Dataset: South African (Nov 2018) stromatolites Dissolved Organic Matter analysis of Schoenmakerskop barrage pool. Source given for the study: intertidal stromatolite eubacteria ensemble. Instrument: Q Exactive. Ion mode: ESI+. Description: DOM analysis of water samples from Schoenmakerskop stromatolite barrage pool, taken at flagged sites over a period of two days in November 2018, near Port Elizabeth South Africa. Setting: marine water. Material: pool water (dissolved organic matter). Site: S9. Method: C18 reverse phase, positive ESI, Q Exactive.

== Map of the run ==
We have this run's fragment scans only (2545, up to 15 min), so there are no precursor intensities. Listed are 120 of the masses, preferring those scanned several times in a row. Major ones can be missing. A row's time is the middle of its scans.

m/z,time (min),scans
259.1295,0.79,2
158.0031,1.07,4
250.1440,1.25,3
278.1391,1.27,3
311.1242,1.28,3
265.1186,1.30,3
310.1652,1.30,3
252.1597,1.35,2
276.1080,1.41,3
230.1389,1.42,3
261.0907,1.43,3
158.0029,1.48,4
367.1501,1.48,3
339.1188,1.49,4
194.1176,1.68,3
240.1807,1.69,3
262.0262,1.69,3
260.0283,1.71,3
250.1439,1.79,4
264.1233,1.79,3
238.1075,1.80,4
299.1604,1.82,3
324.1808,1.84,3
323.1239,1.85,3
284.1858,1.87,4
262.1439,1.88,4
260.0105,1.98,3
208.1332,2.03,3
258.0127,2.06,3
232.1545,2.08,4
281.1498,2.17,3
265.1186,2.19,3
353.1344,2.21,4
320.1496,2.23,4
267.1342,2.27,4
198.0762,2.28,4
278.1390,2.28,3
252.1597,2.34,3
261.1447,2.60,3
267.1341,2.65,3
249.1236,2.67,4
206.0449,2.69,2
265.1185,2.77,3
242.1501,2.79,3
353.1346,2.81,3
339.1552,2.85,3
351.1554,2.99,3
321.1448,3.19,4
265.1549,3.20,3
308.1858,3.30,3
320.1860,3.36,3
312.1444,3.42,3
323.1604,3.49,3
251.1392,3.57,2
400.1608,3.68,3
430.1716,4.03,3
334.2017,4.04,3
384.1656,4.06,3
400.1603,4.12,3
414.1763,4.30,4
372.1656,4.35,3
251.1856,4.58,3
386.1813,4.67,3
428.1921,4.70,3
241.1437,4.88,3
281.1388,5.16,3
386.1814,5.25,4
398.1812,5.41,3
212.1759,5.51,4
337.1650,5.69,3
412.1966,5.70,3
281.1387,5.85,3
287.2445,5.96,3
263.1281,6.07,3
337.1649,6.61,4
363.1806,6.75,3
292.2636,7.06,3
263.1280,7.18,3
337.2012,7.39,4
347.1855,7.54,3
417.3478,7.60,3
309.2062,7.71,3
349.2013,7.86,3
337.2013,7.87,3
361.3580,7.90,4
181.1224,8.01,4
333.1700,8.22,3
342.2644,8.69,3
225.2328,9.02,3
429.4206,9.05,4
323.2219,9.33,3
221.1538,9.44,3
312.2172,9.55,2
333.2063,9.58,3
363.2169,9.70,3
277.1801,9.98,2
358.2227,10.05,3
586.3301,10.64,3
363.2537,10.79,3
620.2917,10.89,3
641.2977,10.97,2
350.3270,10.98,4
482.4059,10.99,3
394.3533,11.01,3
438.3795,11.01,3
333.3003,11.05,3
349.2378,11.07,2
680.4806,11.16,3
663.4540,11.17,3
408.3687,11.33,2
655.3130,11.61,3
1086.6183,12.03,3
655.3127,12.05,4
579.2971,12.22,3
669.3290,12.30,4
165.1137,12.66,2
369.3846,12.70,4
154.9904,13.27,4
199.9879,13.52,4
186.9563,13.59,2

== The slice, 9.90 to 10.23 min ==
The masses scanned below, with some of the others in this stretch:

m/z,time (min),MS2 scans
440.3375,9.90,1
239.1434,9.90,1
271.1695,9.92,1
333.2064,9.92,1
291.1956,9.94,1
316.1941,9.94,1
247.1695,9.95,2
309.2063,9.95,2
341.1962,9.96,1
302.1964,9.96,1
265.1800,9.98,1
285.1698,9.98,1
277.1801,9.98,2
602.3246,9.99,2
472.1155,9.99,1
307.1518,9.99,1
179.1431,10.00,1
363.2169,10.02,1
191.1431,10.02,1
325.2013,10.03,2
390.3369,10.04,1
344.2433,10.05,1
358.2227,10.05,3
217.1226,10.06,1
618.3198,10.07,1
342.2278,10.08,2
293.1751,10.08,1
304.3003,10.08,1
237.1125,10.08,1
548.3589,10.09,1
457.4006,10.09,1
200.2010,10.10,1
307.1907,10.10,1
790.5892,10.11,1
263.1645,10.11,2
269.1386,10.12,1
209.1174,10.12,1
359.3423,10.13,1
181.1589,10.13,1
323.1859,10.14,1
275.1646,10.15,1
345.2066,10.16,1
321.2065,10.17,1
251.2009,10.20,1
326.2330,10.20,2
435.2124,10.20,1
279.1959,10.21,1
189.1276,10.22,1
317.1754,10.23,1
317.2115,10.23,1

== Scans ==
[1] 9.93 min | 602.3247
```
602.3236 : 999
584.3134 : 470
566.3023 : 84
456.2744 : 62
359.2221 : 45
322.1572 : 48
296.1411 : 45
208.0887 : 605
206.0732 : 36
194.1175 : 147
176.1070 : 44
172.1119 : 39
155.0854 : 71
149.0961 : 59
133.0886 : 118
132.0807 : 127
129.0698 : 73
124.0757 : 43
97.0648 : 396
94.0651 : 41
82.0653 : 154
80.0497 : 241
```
Neutral losses: H2O to 584.3134, 2 H2O to 566.3023. Ranked ion formulas (unconfirmed): C33H49NO7P+, score 0.85. If right, neutral C33H48NO7P, [M+H]+. If C33H49NO7P+: fragment formulas: 584.3134 C33H47NO6P+, 566.3023 C33H45NO5P+, 359.2221 C22H31O4+, 322.1572 C17H25NO3P+, 296.1411 C15H23NO3P+, 194.1175 C11H16NO2+, 176.1070 C11H14NO+, 172.1119 C12H14N+, 155.0854 C12H11+, 149.0961 C10H13O+, 132.0807 C9H10N+, 129.0698 C10H9+, 124.0757 C7H10NO+, 97.0648 C6H9O+, 94.0651 C6H8N+, 82.0653 C5H8N+, 80.0497 C5H6N+. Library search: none.

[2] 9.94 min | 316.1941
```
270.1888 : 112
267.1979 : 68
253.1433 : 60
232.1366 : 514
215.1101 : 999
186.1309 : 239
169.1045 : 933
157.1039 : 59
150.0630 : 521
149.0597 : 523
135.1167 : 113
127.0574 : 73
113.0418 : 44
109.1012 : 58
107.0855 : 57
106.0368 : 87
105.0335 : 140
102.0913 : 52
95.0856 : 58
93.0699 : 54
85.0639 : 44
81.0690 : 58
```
C16H30NO3S+; most likely C16H29NO3S as [M+H]+. No structure assigned. (p = 0.91).
Peak formulas, by exact mass: 81.0690 C6H9+; 85.0639 C5H9O+; 93.0699 C7H9+; 95.0856 C7H11+; 102.0913 C5H12NO+; 105.0335 C7H5O+; 107.0855 C8H11+; 109.1012 C8H13+; 113.0418 C6H9S+; 127.0574 C7H11S+; 135.1167 C10H15+; 149.0597 C9H9O2+; 157.1039 C9H17S+; 169.1045 C10H17S+; 186.1309 C10H20NS+; 215.1101 C11H19O2S+; 232.1366 C11H22NO2S+; 270.1888 C15H28NOS+

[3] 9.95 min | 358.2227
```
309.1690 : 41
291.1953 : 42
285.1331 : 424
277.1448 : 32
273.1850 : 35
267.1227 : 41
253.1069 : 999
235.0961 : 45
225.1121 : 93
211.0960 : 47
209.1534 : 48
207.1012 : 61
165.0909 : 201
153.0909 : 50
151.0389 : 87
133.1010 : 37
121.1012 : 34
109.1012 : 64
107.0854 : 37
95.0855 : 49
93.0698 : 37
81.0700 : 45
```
C18H32NO6+; most likely C18H28O6 as [M+NH4]+. No structure assigned. Much of the strong signal is not assigned to this ion.

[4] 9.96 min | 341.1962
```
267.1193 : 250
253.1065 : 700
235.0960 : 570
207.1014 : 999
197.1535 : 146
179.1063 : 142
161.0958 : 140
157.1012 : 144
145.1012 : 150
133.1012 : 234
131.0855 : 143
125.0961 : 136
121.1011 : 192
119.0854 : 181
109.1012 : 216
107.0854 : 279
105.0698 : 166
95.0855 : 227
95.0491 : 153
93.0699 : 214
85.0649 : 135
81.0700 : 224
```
C18H29O6+; most likely C18H28O6 as [M+H]+. No structure assigned. (p = 0.81).
Peak formulas, by exact mass: 81.0700 C6H9+; 85.0649 C5H9O+; 93.0699 C7H9+; 95.0491 C6H7O+; 95.0855 C7H11+; 105.0698 C8H9+; 107.0854 C8H11+; 109.1012 C8H13+; 119.0854 C9H11+; 121.1011 C9H13+; 125.0961 C8H13O+; 131.0855 C10H11+; 133.1012 C10H13+; 145.1012 C11H13+; 157.1012 C12H13+; 161.0958 C11H13O+; 179.1063 C11H15O2+; 197.1535 C12H21O2+; 207.1014 C12H15O3+; 253.1065 C13H17O5+

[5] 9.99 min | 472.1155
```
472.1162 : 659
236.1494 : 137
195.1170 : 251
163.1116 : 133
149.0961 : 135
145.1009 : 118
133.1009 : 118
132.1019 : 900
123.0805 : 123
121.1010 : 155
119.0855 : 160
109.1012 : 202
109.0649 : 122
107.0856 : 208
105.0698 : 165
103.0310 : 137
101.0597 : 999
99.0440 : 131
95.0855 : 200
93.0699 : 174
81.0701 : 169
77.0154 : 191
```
Small ions: 163.1116 C11H15O+, 149.0961 C10H13O+, 145.1009 C11H13+, 133.1009 C10H13+, 132.1019 C6H14NO2+, 123.0805 C8H11O+, 121.1010 C9H13+, 119.0855 C9H11+, 109.1012 C8H13+, 109.0649 C7H9O+, 107.0856 C8H11+, 105.0698 C8H9+, 101.0597 C5H9O2+, 99.0440 C5H7O2+, 95.0855 C7H11+, 93.0699 C7H9+, 81.0701 C6H9+. Ranked ion formulas (unconfirmed): C23H23NO8P+, score 0.12. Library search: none.

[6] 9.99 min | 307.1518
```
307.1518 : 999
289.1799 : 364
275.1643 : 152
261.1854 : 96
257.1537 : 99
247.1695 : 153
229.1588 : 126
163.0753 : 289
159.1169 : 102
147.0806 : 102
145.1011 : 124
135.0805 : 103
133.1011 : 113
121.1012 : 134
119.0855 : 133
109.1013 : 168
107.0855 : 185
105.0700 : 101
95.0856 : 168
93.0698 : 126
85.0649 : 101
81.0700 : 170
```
C15H24NaO5+; most likely C15H24O5 as [M+Na]+. No structure assigned. (p = 0.93).
Peak formulas, by exact mass: 81.0700 C6H9+; 85.0649 C5H9O+; 93.0698 C7H9+; 95.0856 C7H11+; 105.0700 C8H9+; 107.0855 C8H11+; 109.1013 C8H13+; 119.0855 C9H11+; 121.1012 C9H13+; 133.1011 C10H13+; 135.0805 C9H11O+; 145.1011 C11H13+; 147.0806 C10H11O+; 159.1169 C12H15+; 163.0753 C10H11O2+; 307.1518 C15H24NaO5+ (precursor)
Structure candidates for C15H24O5 [M+Na]+, most likely first: CC1CCC2C(C)C(O)OC3OCC4(C)CC1C32OO4, p=0.10; CC1CCC2C(C)CCC3C(C)C(=O)OC(O1)C23OO, p=0.07; something else, p=0.83

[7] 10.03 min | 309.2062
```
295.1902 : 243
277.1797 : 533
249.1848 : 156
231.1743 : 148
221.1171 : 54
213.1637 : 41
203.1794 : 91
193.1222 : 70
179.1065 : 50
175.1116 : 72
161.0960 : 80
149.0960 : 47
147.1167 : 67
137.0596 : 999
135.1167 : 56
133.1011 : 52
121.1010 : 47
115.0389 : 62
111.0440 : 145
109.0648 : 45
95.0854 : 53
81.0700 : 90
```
C18H29O4+; most likely C18H28O4 as [M+H]+. No structure assigned. (p = 0.80).
Peak formulas, by exact mass: 81.0700 C6H9+; 95.0854 C7H11+; 109.0648 C7H9O+; 111.0440 C6H7O2+; 115.0389 C5H7O3+; 121.1010 C9H13+; 133.1011 C10H13+; 135.1167 C10H15+; 137.0596 C8H9O2+; 147.1167 C11H15+; 149.0960 C10H13O+; 161.0960 C11H13O+; 175.1116 C12H15O+; 179.1065 C11H15O2+; 193.1222 C12H17O2+; 203.1794 C15H23+; 213.1637 C16H21+; 221.1171 C13H17O3+; 231.1743 C16H23O+; 249.1848 C16H25O2+; 277.1797 C17H25O3+; 295.1902 C17H27O4+

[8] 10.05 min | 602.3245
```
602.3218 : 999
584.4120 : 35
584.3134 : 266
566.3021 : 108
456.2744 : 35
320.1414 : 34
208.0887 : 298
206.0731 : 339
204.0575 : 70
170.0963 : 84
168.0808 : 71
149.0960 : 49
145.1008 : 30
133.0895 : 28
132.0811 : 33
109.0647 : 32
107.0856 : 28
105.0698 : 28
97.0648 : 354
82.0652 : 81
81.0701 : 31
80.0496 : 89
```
Neutral losses: H2O to 584.3134, 2 H2O to 566.3021. Ranked ion formulas (unconfirmed): C33H49NO7P+, score 0.83. If right, neutral C33H48NO7P, [M+H]+. If C33H49NO7P+: assigned product ions: 584.3134 C33H47NO6P+, 566.3021 C33H45NO5P+, 320.1414 C17H23NO3P+, 170.0963 C12H12N+, 168.0808 C12H10N+, 149.0960 C10H13O+, 145.1008 C11H13+, 132.0811 C9H10N+, 109.0647 C7H9O+, 107.0856 C8H11+, 105.0698 C8H9+, 97.0648 C6H9O+, 82.0652 C5H8N+, 81.0701 C6H9+, 80.0496 C5H6N+. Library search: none.

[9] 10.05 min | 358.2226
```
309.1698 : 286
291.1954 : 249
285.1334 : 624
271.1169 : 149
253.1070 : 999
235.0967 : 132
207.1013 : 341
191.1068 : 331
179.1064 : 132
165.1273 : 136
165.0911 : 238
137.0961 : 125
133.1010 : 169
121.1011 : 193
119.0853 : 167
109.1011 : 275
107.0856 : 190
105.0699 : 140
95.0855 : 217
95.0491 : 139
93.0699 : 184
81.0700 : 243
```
C18H32NO6+; most likely C18H28O6 as [M+NH4]+. No structure assigned. This scan alone may not settle the call. (p = 0.81).
Peak formulas, by exact mass: 81.0700 C6H9+; 93.0699 C7H9+; 95.0491 C6H7O+; 95.0855 C7H11+; 105.0699 C8H9+; 107.0856 C8H11+; 109.1011 C8H13+; 119.0853 C9H11+; 121.1011 C9H13+; 133.1010 C10H13+; 137.0961 C9H13O+; 165.0911 C10H13O2+; 165.1273 C11H17O+; 179.1064 C11H15O2+; 191.1068 C12H15O2+; 271.1169 C13H19O6+; 285.1334 C14H21O6+; 309.1698 C17H25O5+

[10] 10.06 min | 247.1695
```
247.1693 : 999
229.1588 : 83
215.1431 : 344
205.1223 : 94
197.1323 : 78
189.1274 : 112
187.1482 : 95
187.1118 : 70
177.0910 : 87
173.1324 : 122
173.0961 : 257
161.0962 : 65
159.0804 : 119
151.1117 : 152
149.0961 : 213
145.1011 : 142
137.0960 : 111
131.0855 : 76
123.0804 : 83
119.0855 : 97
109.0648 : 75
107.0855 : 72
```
Composition C16H23O2+; not identified further. (p = 1.00).
Peak formulas, by exact mass: 107.0855 C8H11+; 109.0648 C7H9O+; 119.0855 C9H11+; 123.0804 C8H11O+; 131.0855 C10H11+; 137.0960 C9H13O+; 145.1011 C11H13+; 149.0961 C10H13O+; 151.1117 C10H15O+; 159.0804 C11H11O+; 161.0962 C11H13O+; 173.0961 C12H13O+; 173.1324 C13H17+; 177.0910 C11H13O2+; 187.1118 C13H15O+; 187.1482 C14H19+; 189.1274 C13H17O+; 197.1323 C15H17+; 205.1223 C13H17O2+; 215.1431 C15H19O+; 229.1588 C16H21O+; 247.1693 C16H23O2+ (precursor)

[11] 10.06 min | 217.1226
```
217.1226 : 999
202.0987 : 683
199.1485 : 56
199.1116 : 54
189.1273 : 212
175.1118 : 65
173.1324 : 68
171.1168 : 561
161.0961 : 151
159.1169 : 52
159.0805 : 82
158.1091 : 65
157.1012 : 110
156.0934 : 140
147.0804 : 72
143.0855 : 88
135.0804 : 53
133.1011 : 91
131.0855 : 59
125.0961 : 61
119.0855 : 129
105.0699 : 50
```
Composition C14H17O2+; not identified further. Possibly formed in the source. (p = 1.00).
Peak formulas, by exact mass: 105.0699 C8H9+; 119.0855 C9H11+; 125.0961 C8H13O+; 131.0855 C10H11+; 133.1011 C10H13+; 135.0804 C9H11O+; 143.0855 C11H11+; 147.0804 C10H11O+; 156.0934 C12H12+•; 157.1012 C12H13+; 159.0805 C11H11O+; 159.1169 C12H15+; 161.0961 C11H13O+; 171.1168 C13H15+; 173.1324 C13H17+; 175.1118 C12H15O+; 189.1273 C13H17O+; 199.1116 C14H15O+; 202.0987 C13H14O2+•; 217.1226 C14H17O2+ (precursor)

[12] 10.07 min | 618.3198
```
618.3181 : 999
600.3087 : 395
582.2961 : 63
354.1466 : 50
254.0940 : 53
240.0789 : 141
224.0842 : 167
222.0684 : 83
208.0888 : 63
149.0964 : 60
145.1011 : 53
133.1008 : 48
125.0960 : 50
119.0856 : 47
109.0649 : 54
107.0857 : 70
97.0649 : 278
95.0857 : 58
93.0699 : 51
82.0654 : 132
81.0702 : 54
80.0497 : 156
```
Neutral losses: H2O to 600.3087. Small ions: 149.0964 C10H13O+, 145.1011 C11H13+, 133.1008 C10H13+, 125.0960 C8H13O+, 119.0856 C9H11+, 109.0649 C7H9O+, 107.0857 C8H11+, 97.0649 C6H9O+, 95.0857 C7H11+, 93.0699 C7H9+, 82.0654 C5H8N+, 81.0702 C6H9+, 80.0497 C5H6N+. Ranked ion formulas (unconfirmed): C35H49KNO6+, score 0.22. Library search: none.

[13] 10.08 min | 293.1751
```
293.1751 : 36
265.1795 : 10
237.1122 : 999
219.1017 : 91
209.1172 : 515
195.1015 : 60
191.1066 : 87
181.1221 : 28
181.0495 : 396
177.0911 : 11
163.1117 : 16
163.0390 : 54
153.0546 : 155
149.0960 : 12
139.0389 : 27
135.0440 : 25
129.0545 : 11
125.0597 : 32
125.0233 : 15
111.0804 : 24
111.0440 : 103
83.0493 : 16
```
C17H25O4+; most likely C17H24O4 as [M+H]+. No structure assigned. (p = 0.84).
Peak formulas, by exact mass: 111.0440 C6H7O2+; 153.0546 C8H9O3+; 163.0390 C9H7O3+; 181.0495 C9H9O4+; 191.1066 C12H15O2+; 195.1015 C11H15O3+; 209.1172 C12H17O3+; 219.1017 C13H15O3+; 237.1122 C13H17O4+; 293.1751 C17H25O4+ (precursor)

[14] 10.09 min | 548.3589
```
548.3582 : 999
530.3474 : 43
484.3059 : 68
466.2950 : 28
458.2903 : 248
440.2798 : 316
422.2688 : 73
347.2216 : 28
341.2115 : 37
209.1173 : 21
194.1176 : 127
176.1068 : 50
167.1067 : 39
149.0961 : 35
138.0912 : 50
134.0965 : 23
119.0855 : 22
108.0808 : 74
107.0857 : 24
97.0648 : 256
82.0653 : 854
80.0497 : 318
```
Ion formula probably C31H50NO7+. (p = 0.75).
Peak formulas, by exact mass: 80.0497 C5H6N+; 82.0653 C5H8N+; 97.0648 C6H9O+; 108.0808 C7H10N+; 138.0912 C8H12NO+; 149.0961 C10H13O+; 167.1067 C10H15O2+; 176.1068 C11H14NO+; 194.1176 C11H16NO2+; 341.2115 C22H29O3+; 458.2903 C27H40NO5+; 484.3059 C29H42NO5+; 530.3474 C31H48NO6+; 548.3582 C31H50NO7+ (precursor)

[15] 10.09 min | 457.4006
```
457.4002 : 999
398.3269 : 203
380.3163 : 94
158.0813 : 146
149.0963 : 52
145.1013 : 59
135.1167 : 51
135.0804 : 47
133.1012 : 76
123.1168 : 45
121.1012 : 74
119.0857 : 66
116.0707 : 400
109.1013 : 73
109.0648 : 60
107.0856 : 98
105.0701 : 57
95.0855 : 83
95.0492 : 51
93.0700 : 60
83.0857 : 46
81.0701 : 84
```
Ion formula probably C26H53N2O4+. This scan alone may not settle the call. (p = 0.81).
Peak formulas, by exact mass: 81.0701 C6H9+; 83.0857 C6H11+; 93.0700 C7H9+; 95.0492 C6H7O+; 95.0855 C7H11+; 105.0701 C8H9+; 107.0856 C8H11+; 109.0648 C7H9O+; 109.1013 C8H13+; 116.0707 C5H10NO2+; 119.0857 C9H11+; 121.1012 C9H13+; 123.1168 C9H15+; 133.1012 C10H13+; 135.0804 C9H11O+; 135.1167 C10H15+; 145.1013 C11H13+; 149.0963 C10H13O+; 158.0813 C7H12NO3+; 380.3163 C23H42NO3+; 398.3269 C23H44NO4+; 457.4002 C26H53N2O4+ (precursor)

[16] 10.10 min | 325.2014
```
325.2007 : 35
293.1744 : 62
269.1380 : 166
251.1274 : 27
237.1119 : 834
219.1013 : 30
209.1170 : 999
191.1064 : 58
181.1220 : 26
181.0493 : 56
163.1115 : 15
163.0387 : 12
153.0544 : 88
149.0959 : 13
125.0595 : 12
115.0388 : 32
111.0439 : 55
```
Ion formula probably C18H29O5+. (p = 0.84).
Peak formulas, by exact mass: 111.0439 C6H7O2+; 153.0544 C8H9O3+; 181.0493 C9H9O4+; 191.1064 C12H15O2+; 209.1170 C12H17O3+; 237.1119 C13H17O4+; 269.1380 C14H21O5+; 293.1744 C17H25O4+; 325.2007 C18H29O5+ (precursor)

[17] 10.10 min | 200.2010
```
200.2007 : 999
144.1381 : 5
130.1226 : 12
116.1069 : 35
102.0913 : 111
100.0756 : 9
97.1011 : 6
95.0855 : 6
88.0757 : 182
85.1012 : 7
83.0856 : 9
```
[M+H]+ of C12H25NO; probably Dodecanamide, CCCCCCCCCCCC(N)=O or a near isomer. (p = 0.82). Likely class: Fatty Acyls.
Peak formulas, by exact mass: 83.0856 C6H11+; 88.0757 C4H10NO+; 100.0756 C5H10NO+; 102.0913 C5H12NO+; 116.1069 C6H14NO+; 130.1226 C7H16NO+; 200.2007 C12H26NO+ (precursor)

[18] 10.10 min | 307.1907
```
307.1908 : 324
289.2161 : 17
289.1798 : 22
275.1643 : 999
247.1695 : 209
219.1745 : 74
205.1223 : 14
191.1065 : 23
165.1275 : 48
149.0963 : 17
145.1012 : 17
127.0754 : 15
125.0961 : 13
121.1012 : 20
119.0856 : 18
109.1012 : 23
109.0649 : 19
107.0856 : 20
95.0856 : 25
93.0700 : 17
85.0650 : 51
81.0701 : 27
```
Composition C18H27O4+; not identified further. (p = 0.99).
Peak formulas, by exact mass: 85.0650 C5H9O+; 165.1275 C11H17O+; 219.1745 C15H23O+; 247.1695 C16H23O2+; 275.1643 C17H23O3+; 307.1908 C18H27O4+ (precursor)

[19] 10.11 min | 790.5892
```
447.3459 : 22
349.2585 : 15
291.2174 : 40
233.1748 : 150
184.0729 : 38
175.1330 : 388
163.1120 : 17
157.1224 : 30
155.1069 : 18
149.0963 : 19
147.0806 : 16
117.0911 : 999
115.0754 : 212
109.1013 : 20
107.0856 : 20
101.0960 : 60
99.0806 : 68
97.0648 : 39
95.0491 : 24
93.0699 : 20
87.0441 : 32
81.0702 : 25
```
Likely CC(O)COC(C)COC(C)COC(C)COC(C)COC(C)COC(C)COC(C)COC(C)COC(C)COC(C)COC(C)COC(C)CO (C39H80O14, [M+NH4]+). (p = 0.75). Likely class: Organooxygen compounds.
Peak formulas, by exact mass: 99.0806 C6H11O+; 101.0960 C6H13O+; 115.0754 C6H11O2+; 117.0911 C6H13O2+; 175.1330 C9H19O3+; 233.1748 C12H25O4+; 291.2174 C15H31O5+
Structure candidates for C39H80O14 [M+NH4]+, most likely first: CC(O)COC(C)COC(C)COC(C)COC(C)COC(C)COC(C)COC(C)COC(C)COC(C)COC(C)COC(C)COC(C)CO, p=0.75; something else, p=0.25

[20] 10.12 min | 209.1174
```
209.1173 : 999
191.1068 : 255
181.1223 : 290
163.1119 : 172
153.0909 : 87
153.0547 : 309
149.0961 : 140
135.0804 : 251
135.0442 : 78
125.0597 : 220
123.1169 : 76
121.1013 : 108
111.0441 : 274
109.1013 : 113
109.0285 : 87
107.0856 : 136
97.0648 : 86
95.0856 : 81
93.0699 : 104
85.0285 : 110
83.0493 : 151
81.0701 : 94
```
Composition C12H17O3+; not identified further. (p = 1.00).
Peak formulas, by exact mass: 81.0701 C6H9+; 83.0493 C5H7O+; 85.0285 C4H5O2+; 93.0699 C7H9+; 95.0856 C7H11+; 97.0648 C6H9O+; 107.0856 C8H11+; 109.0285 C6H5O2+; 109.1013 C8H13+; 111.0441 C6H7O2+; 121.1013 C9H13+; 123.1169 C9H15+; 125.0597 C7H9O2+; 135.0442 C8H7O2+; 135.0804 C9H11O+; 149.0961 C10H13O+; 153.0547 C8H9O3+; 153.0909 C9H13O2+; 163.1119 C11H15O+; 181.1223 C11H17O2+; 191.1068 C12H15O2+; 209.1173 C12H17O3+ (precursor)

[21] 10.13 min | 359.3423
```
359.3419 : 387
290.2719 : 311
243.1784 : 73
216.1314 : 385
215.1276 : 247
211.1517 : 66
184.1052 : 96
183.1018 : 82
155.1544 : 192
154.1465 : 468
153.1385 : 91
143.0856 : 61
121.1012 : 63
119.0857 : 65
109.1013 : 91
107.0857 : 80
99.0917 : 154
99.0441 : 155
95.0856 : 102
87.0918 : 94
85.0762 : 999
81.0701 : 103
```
C24H43N2+; most likely C24H42N2 as [M+H]+. No structure assigned. (p = 0.71).
Peak formulas, by exact mass: 81.0701 C6H9+; 85.0762 C4H9N2+; 87.0918 C4H11N2+; 95.0856 C7H11+; 99.0917 C5H11N2+; 107.0857 C8H11+; 109.1013 C8H13+; 119.0857 C9H11+; 121.1012 C9H13+; 143.0856 C11H11+; 153.1385 C9H17N2+; 155.1544 C9H19N2+; 290.2719 C19H34N2+•; 359.3419 C24H43N2+ (precursor)
Structure candidates for C24H42N2 [M+H]+, most likely first: CC(C)=CCCC(C)=CCCC(C)=CCN1CCN(CC=C(C)C)CC1 (in silico), p=0.10; something else, p=0.90

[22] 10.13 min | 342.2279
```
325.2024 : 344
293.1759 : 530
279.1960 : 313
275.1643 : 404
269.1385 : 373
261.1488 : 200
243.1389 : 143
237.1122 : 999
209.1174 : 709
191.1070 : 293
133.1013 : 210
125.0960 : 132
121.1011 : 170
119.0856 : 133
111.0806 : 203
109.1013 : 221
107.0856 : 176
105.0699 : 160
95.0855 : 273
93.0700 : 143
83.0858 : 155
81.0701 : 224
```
C18H32NO5+; most likely C18H28O5 as [M+NH4]+. No structure assigned. (p = 0.86).
Peak formulas, by exact mass: 81.0701 C6H9+; 83.0858 C6H11+; 93.0700 C7H9+; 95.0855 C7H11+; 105.0699 C8H9+; 107.0856 C8H11+; 109.1013 C8H13+; 111.0806 C7H11O+; 119.0856 C9H11+; 121.1011 C9H13+; 125.0960 C8H13O+; 133.1013 C10H13+; 209.1174 C12H17O3+; 243.1389 C16H19O2+; 261.1488 C16H21O3+; 269.1385 C14H21O5+; 275.1643 C17H23O3+; 279.1960 C17H27O3+

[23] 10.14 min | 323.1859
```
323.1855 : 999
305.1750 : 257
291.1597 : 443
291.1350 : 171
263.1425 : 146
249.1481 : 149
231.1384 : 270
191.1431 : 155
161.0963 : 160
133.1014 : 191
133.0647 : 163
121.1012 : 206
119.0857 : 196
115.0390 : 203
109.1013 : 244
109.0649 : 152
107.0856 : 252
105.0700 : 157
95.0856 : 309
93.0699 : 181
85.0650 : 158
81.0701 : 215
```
Ion formula probably C18H27O5+. This scan alone may not settle the call. (p = 0.85).
Peak formulas, by exact mass: 81.0701 C6H9+; 85.0650 C5H9O+; 93.0699 C7H9+; 95.0856 C7H11+; 105.0700 C8H9+; 107.0856 C8H11+; 109.0649 C7H9O+; 109.1013 C8H13+; 115.0390 C5H7O3+; 119.0857 C9H11+; 121.1012 C9H13+; 133.0647 C9H9O+; 133.1014 C10H13+; 161.0963 C11H13O+; 191.1431 C13H19O+; 231.1384 C15H19O2+; 249.1481 C15H21O3+; 291.1597 C17H23O4+; 305.1750 C18H25O4+; 323.1855 C18H27O5+ (precursor)

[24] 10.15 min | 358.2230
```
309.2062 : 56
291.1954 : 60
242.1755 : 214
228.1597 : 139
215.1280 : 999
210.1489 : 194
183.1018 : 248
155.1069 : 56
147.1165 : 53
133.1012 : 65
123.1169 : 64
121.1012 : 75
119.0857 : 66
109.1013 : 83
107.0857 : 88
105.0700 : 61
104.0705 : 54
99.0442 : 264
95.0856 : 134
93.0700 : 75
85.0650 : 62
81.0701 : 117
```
Composition C18H32NO6+; not identified further. (p = 0.91).
Peak formulas, by exact mass: 81.0701 C6H9+; 85.0650 C5H9O+; 93.0700 C7H9+; 95.0856 C7H11+; 99.0442 C5H7O2+; 105.0700 C8H9+; 107.0857 C8H11+; 109.1013 C8H13+; 119.0857 C9H11+; 121.1012 C9H13+; 123.1169 C9H15+; 133.1012 C10H13+; 147.1165 C11H15+; 155.1069 C9H15O2+; 183.1018 C10H15O3+; 210.1489 C12H20NO2+; 215.1280 C11H19O4+; 228.1597 C12H22NO3+; 242.1755 C13H24NO3+

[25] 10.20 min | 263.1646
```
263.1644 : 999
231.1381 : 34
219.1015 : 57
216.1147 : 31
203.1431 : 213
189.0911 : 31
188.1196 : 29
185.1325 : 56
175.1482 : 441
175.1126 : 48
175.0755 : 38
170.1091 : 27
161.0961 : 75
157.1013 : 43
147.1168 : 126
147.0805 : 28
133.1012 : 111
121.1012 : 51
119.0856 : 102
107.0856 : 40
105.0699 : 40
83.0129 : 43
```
Composition C16H23O3+; not identified further. (p = 1.00).
Peak formulas, by exact mass: 83.0129 C4H3O2+; 105.0699 C8H9+; 107.0856 C8H11+; 119.0856 C9H11+; 121.1012 C9H13+; 133.1012 C10H13+; 147.0805 C10H11O+; 147.1168 C11H15+; 157.1013 C12H13+; 161.0961 C11H13O+; 175.0755 C11H11O2+; 175.1126 C12H15O+; 175.1482 C13H19+; 185.1325 C14H17+; 189.0911 C12H13O2+; 203.1431 C14H19O+; 219.1015 C13H15O3+; 231.1381 C15H19O2+; 263.1644 C16H23O3+ (precursor)

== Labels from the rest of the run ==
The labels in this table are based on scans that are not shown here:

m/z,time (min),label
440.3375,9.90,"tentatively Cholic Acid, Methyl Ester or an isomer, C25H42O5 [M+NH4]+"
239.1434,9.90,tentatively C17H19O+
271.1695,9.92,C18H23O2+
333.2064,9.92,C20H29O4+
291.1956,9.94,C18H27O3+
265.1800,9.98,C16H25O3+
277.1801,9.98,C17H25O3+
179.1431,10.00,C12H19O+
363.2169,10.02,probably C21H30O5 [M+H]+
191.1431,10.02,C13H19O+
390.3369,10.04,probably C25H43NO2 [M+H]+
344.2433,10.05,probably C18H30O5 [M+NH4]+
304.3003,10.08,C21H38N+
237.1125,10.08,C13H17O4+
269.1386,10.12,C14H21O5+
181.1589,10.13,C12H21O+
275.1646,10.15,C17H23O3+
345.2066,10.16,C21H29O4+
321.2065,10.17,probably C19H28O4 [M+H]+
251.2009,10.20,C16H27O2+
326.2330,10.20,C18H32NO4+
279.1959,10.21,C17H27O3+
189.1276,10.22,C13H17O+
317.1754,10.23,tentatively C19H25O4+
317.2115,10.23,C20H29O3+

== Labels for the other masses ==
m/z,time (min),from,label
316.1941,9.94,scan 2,probably C16H29NO3S [M+H]+
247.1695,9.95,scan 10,C16H23O2+
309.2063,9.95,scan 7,probably C18H28O4 [M+H]+
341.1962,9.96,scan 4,probably C18H28O6 [M+H]+
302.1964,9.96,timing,probably [M+NH4]+ of the molecule that gives 307.1518 (C15H24O5)
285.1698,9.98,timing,probably [M+H]+ of the molecule that gives 307.1518 (C15H24O5)
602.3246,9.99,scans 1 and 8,no label
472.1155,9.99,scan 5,no label
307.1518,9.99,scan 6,probably C15H24O5 [M+Na]+
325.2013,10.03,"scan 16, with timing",probably [M+H]+ of the molecule that gives 342.2278 (C18H28O5)
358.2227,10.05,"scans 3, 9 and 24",probably C18H28O6 [M+NH4]+ (the spectrum may be mixed)
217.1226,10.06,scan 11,C14H17O2+
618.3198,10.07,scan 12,no label
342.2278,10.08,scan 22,probably C18H28O5 [M+NH4]+
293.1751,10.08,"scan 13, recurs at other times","probably C17H24O4 [M+H]+ (perhaps background, or a peak's tail)"
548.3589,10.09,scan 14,tentatively C31H50NO7+
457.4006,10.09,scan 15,tentatively C26H53N2O4+
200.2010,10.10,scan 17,"likely Dodecanamide or an isomer, C12H25NO [M+H]+, usually a lab contaminant"
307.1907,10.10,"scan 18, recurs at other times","C18H27O4+ (perhaps background, or a peak's tail)"
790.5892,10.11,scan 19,"likely CC(O)COC(C)COC(C)COC(C)COC(C)COC(C)COC(C)COC(C)COC(C)COC(C)COC(C)COC(C)COC(C)CO, C39H80O14 [M+NH4]+, usually a lab contaminant"
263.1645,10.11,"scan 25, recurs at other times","C16H23O3+ (perhaps background, or a peak's tail)"
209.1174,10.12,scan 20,C12H17O3+
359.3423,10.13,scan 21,probably C24H42N2 [M+H]+
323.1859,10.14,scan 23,tentatively C18H27O5+
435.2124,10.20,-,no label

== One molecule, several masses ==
- At 9.99 min, 3 masses probably come from one molecule, C15H24O5: 307.1518 [M+Na]+, 285.1698 [M+H]+ and 302.1964 [M+NH4]+.
- At 10.08 min, 2 masses probably come from one molecule, C18H28O5: 342.2278 [M+NH4]+ and 325.2013 [M+H]+.